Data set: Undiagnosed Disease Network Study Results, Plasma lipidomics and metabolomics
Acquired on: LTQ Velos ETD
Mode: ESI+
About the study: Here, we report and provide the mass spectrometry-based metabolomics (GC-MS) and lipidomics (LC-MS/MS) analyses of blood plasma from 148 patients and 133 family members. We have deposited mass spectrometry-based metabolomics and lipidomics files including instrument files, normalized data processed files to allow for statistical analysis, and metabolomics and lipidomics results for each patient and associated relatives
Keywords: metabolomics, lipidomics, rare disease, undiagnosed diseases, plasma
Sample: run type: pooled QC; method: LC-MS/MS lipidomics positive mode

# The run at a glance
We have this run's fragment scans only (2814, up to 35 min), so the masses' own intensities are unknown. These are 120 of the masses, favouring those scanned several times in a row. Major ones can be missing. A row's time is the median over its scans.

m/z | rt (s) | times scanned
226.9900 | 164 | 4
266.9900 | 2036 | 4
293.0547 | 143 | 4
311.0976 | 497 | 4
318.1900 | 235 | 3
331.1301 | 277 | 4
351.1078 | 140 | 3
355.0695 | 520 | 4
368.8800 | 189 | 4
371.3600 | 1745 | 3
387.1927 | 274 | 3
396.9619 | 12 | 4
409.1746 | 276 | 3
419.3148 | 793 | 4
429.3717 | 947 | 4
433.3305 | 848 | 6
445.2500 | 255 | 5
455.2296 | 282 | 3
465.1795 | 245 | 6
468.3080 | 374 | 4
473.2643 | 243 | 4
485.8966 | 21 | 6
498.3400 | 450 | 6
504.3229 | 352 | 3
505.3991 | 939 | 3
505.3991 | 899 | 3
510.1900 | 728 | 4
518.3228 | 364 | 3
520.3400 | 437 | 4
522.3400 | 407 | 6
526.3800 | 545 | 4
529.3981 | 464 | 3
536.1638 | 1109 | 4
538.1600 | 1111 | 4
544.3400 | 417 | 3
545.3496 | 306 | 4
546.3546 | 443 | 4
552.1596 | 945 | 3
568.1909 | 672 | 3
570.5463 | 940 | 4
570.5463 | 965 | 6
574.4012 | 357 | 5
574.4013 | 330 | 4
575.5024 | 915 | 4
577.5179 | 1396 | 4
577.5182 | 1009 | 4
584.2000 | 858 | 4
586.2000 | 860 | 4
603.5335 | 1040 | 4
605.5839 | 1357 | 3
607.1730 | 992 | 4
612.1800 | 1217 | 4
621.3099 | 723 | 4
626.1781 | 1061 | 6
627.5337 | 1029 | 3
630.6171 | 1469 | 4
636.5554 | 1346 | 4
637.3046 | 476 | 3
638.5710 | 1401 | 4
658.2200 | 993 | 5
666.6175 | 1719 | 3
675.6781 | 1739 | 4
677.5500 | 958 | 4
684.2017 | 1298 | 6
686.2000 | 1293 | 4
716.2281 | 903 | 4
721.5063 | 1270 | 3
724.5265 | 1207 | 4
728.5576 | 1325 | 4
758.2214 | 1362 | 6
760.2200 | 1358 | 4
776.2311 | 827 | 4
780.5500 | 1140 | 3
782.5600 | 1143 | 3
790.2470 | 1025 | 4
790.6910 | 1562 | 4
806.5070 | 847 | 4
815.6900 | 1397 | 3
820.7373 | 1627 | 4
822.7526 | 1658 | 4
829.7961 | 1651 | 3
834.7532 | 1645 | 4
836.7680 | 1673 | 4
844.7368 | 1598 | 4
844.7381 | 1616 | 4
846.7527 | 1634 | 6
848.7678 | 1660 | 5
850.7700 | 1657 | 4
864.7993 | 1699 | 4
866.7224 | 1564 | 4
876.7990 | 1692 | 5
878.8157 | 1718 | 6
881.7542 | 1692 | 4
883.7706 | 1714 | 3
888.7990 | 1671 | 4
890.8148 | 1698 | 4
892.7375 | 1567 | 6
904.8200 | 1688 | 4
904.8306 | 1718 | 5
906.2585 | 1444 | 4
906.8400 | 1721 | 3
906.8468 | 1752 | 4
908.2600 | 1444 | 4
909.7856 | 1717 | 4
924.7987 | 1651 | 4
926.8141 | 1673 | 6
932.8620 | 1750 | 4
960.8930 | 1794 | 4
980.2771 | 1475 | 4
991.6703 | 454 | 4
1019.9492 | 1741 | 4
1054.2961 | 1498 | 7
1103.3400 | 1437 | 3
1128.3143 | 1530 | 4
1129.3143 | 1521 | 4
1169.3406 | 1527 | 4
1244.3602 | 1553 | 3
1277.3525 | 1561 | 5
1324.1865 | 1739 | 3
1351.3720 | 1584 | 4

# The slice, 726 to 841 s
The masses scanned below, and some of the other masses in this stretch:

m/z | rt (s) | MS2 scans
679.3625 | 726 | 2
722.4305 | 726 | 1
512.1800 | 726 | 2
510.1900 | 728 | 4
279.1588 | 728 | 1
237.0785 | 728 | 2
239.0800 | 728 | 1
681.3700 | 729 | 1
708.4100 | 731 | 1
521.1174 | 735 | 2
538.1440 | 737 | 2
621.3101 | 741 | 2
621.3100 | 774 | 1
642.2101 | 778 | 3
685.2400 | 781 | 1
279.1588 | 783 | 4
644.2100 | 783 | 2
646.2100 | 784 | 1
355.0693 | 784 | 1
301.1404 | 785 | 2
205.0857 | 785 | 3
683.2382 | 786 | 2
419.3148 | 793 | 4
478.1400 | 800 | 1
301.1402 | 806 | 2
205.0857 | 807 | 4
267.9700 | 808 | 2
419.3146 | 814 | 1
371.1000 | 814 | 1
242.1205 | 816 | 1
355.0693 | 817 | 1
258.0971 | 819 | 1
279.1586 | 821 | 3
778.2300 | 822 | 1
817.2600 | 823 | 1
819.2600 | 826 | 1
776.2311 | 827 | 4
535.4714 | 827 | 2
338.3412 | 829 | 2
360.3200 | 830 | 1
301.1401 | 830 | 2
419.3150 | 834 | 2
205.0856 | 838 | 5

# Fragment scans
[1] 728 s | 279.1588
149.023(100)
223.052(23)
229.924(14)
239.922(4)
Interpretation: Likely formula C16H22O4 ([M+H]+, ion C16H23O4+). Confidence 0.90. Class: Benzene and substituted derivatives. This scan alone may not settle the call.
Candidates for C16H22O4 [M+H]+, with the chance of each:
- Dibutyl phthalate, CCCCOC(=O)c1ccccc1C(=O)OCCCC (0.42)
- Diisobutyl phthalate, CC(C)COC(=O)c1ccccc1C(=O)OCC(C)C (0.05)
- MEHP, CCCCC(CC)COC(=O)c1ccccc1C(=O)O (0.04)
- Octyl hydrogen phthalate, CCCCCCCCOC(=O)c1ccccc1C(=O)O (0.03)
- none of these (0.46)
Assigned peaks:
- 149.023 C8H5O3+

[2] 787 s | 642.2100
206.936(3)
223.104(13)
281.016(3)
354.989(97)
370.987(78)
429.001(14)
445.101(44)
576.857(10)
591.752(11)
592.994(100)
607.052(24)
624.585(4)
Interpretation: Reads as siloxane background ion. This scan alone may not settle the call. Confidence 0.93.

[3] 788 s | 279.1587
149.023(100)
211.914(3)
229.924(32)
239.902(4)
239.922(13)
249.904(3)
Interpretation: [M+H]+ of C16H22O4; a weak lead is Dibutyl phthalate, CCCCOC(=O)c1ccccc1C(=O)OCCCC or something close to it. Confidence 0.54.
Candidates for C16H22O4 [M+H]+, with the chance of each:
- Dibutyl phthalate, CCCCOC(=O)c1ccccc1C(=O)OCCCC (0.35)
- none of these (0.65)
Assigned peaks:
- 149.023 C8H5O3+

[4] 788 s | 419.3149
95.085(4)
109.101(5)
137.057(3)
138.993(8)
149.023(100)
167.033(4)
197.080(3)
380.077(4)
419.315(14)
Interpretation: Likely formula C26H42O4 ([M+H]+, ion C26H43O4+). Confidence 0.81.
Candidates for C26H42O4 [M+H]+, with the chance of each:
- Diisononyl phthalate, CC(C)CCCCCCOC(=O)c1ccccc1C(=O)OCCCCCCC(C)C (0.09)
- Octyl decyl phthalate, CCCCCCCCCCOC(=O)c1ccccc1C(=O)OCCCCCCCC (0.06)
- Dinonyl phthalate, CCCCCCCCCOC(=O)c1ccccc1C(=O)OCCCCCCCCC (0.05)
- bis(2-ethylheptyl) benzene-1,2-dicarboxylate, CCCCCC(CC)COC(=O)c1ccccc1C(=O)OCC(CC)CCCCC (0.04)
- none of these (0.76)
Assigned peaks:
- 109.101 C8H13+
- 149.023 C8H5O3+
- 419.315 precursor

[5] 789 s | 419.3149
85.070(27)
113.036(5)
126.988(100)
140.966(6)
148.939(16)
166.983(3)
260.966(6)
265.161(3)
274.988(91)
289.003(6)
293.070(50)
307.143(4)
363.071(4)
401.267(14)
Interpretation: The ion is C26H43O4+. This scan alone may not settle the call. Some main peaks are unassigned, so the spectrum may be mixed.

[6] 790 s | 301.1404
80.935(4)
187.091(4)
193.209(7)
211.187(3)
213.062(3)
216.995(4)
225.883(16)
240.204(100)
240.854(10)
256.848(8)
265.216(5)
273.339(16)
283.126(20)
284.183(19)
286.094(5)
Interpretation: The ion is C16H22NaO4+. This ion alone may not settle the call. Some main peaks are unassigned, so the spectrum may be mixed.

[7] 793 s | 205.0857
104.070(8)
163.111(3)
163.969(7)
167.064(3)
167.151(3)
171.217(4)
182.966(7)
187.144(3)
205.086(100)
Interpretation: Best ion formula, uncertain: C12H13O3+. This scan alone may not settle the call.

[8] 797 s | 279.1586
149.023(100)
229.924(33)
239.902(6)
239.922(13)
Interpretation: [M+H]+ of C16H22O4; a weak lead is Dibutyl phthalate, CCCCOC(=O)c1ccccc1C(=O)OCCCC or something close to it. Confidence 0.54.
Candidates for C16H22O4 [M+H]+, with the chance of each:
- Dibutyl phthalate, CCCCOC(=O)c1ccccc1C(=O)OCCCC (0.35)
- none of these (0.65)
Assigned peaks:
- 149.023 C8H5O3+

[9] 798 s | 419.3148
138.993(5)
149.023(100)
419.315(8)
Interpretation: Likely formula C26H42O4 ([M+H]+, ion C26H43O4+). Confidence 0.81. Class: Benzene and substituted derivatives.
Candidates for C26H42O4 [M+H]+, with the chance of each:
- Diisononyl phthalate, CC(C)CCCCCCOC(=O)c1ccccc1C(=O)OCCCCCCC(C)C (0.13)
- CCCCC(C)COC(=O)c1ccccc1C(=O)OCCC(C)CC(C)CCCC (0.09)
- Dinonyl phthalate, CCCCCCCCCOC(=O)c1ccccc1C(=O)OCCCCCCCCC (0.07)
- Octyl decyl phthalate, CCCCCCCCCCOC(=O)c1ccccc1C(=O)OCCCCCCCC (0.06)
- 2-O-butan-2-yl 1-O-tetradecyl benzene-1,2-dicarboxylate, CCCCCCCCCCCCCCOC(=O)c1ccccc1C(=O)OC(C)CC (0.06)
- none of these (0.59)
Assigned peaks:
- 149.023 C8H5O3+
- 419.315 precursor

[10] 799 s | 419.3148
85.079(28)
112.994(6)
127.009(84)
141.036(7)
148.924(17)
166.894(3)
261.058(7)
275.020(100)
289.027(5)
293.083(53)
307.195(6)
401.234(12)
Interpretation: The ion is C26H43O4+. This scan alone may not settle the call. Some main peaks are unassigned, so the spectrum may be mixed.

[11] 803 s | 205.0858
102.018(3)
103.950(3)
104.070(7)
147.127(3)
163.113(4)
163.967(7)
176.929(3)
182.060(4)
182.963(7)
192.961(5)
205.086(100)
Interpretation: The ion is C12H13O3+. This scan alone may not settle the call.

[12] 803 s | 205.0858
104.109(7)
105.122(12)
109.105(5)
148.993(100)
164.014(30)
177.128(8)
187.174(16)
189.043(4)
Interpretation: Best ion formula, uncertain: C12H13O3+. This scan alone may not settle the call. Some main peaks are unassigned, so the spectrum may be mixed.

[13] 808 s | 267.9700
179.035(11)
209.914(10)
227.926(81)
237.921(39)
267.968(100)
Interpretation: Reads as inorganic or metal-containing ion. Confidence 0.80.

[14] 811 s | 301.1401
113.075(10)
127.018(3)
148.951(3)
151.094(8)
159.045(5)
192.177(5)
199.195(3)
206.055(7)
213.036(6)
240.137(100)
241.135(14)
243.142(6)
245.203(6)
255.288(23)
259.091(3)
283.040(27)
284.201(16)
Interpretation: The ion is C16H22NaO4+. This ion alone may not settle the call.

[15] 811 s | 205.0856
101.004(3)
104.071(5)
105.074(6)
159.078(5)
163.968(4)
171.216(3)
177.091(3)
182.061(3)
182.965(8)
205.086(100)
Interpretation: Best ion formula, uncertain: C12H13O3+. This scan alone may not settle the call.

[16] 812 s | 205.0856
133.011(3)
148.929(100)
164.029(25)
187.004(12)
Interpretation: The ion is C12H13O3+. This scan alone may not settle the call. Some main peaks are unassigned, so the spectrum may be mixed.

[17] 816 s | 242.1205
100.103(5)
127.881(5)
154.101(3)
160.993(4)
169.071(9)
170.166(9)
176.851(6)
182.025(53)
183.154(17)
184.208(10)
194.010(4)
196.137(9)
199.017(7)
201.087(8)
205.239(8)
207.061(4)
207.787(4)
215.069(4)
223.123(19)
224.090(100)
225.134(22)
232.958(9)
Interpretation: Best ion formula, uncertain: C12H20NO2S+. This scan alone may not settle the call. Some main peaks are unassigned, so the spectrum may be mixed.

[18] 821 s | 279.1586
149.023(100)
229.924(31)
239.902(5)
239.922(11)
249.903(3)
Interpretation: [M+H]+ of C16H22O4; a weak lead is Dibutyl phthalate, CCCCOC(=O)c1ccccc1C(=O)OCCCC or something close to it. Confidence 0.54.
Candidates for C16H22O4 [M+H]+, with the chance of each:
- Dibutyl phthalate, CCCCOC(=O)c1ccccc1C(=O)OCCCC (0.35)
- none of these (0.65)
Assigned peaks:
- 149.023 C8H5O3+

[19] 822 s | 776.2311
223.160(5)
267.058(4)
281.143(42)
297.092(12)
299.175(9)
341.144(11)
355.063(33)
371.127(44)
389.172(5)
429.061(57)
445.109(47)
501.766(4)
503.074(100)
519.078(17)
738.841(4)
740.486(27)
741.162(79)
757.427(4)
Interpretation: Reads as siloxane background ion. This scan alone may not settle the call. Confidence 0.93.

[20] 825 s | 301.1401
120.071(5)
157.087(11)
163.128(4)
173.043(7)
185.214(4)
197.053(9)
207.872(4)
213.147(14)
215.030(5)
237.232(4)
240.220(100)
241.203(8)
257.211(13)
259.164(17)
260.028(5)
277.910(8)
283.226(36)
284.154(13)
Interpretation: Best ion formula, uncertain: C16H22NaO4+. Some main peaks are unassigned, so the spectrum may be mixed.

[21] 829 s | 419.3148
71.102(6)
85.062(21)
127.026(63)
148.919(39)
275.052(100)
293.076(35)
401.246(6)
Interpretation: The ion is C26H43O4+. This scan alone may not settle the call. Some main peaks are unassigned, so the spectrum may be mixed.

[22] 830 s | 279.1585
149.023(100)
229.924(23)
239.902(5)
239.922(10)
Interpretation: Likely formula C16H22O4 ([M+H]+, ion C16H23O4+). This scan alone may not settle the call. Confidence 0.72.
Candidates for C16H22O4 [M+H]+, with the chance of each:
- Dibutyl phthalate, CCCCOC(=O)c1ccccc1C(=O)OCCCC (0.25)
- Diisobutyl phthalate, CC(C)COC(=O)c1ccccc1C(=O)OCC(C)C (0.07)
- Octyl hydrogen phthalate, CCCCCCCCOC(=O)c1ccccc1C(=O)O (0.06)
- none of these (0.62)
Assigned peaks:
- 149.023 C8H5O3+

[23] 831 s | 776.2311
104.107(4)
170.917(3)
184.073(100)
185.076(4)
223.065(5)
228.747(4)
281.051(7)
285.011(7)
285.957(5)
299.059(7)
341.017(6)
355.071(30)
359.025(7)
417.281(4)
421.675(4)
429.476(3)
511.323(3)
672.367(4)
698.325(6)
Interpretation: Reads as siloxane background ion. Confidence 0.95.

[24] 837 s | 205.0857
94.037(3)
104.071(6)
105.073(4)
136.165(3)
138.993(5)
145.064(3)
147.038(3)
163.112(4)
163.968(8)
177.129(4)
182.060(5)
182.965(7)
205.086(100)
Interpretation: Best ion formula, uncertain: C12H13O3+. This scan alone may not settle the call.

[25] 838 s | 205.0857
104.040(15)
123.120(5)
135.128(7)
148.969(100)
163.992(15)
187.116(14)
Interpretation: Best ion formula, uncertain: C12H13O3+. This scan alone may not settle the call. Some main peaks are unassigned, so the spectrum may be mixed.

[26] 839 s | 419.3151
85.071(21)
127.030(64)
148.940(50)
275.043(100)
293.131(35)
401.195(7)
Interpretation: The ion is C26H43O4+. This scan alone may not settle the call. Some main peaks are unassigned, so the spectrum may be mixed.

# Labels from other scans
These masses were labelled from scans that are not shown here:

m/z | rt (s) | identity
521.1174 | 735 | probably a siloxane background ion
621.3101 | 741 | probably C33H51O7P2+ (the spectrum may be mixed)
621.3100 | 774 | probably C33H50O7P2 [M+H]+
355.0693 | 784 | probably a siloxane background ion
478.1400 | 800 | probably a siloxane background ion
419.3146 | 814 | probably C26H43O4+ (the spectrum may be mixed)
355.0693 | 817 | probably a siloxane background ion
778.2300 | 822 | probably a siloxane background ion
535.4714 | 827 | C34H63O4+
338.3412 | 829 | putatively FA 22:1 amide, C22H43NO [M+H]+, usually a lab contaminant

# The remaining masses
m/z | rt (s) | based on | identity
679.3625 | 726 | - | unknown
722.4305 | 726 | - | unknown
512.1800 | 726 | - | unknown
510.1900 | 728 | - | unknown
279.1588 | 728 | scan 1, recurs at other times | probably C16H22O4 [M+H]+ (perhaps background, or a peak's tail)
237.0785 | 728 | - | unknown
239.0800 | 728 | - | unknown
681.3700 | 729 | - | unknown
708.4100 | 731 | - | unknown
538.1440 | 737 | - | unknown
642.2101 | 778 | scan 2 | probably a siloxane background ion
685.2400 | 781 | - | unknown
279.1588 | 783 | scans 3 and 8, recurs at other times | tentatively Dibutyl phthalate or an isomer, C16H22O4 [M+H]+, usually a lab contaminant (perhaps background, or a peak's tail)
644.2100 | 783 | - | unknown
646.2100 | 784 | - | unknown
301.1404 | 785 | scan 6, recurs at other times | probably C16H22NaO4+ (the spectrum may be mixed) (perhaps background, or a peak's tail)
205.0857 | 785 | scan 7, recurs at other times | tentatively C12H13O3+ (perhaps background, or a peak's tail)
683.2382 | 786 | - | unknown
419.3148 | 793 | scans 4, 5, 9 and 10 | probably C26H42O4 [M+H]+
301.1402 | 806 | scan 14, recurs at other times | probably C16H22NaO4+ (perhaps background, or a peak's tail)
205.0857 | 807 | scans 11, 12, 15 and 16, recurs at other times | probably C12H13O3+ (perhaps background, or a peak's tail)
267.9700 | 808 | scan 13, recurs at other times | probably an inorganic or metal-containing ion (perhaps background, or a peak's tail)
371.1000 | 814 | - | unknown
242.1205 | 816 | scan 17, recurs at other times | tentatively C12H20NO2S+ (the spectrum may be mixed) (perhaps background, or a peak's tail)
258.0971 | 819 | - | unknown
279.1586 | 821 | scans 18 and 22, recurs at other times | tentatively Dibutyl phthalate or an isomer, C16H22O4 [M+H]+, usually a lab contaminant (perhaps background, or a peak's tail)
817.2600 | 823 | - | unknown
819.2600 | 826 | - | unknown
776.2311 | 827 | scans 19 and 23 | probably a siloxane background ion
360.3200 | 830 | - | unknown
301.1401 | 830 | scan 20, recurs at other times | tentatively C16H22NaO4+ (the spectrum may be mixed) (perhaps background, or a peak's tail)
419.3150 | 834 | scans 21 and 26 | probably C26H43O4+ (the spectrum may be mixed)
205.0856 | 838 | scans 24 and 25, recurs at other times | tentatively C12H13O3+ (perhaps background, or a peak's tail)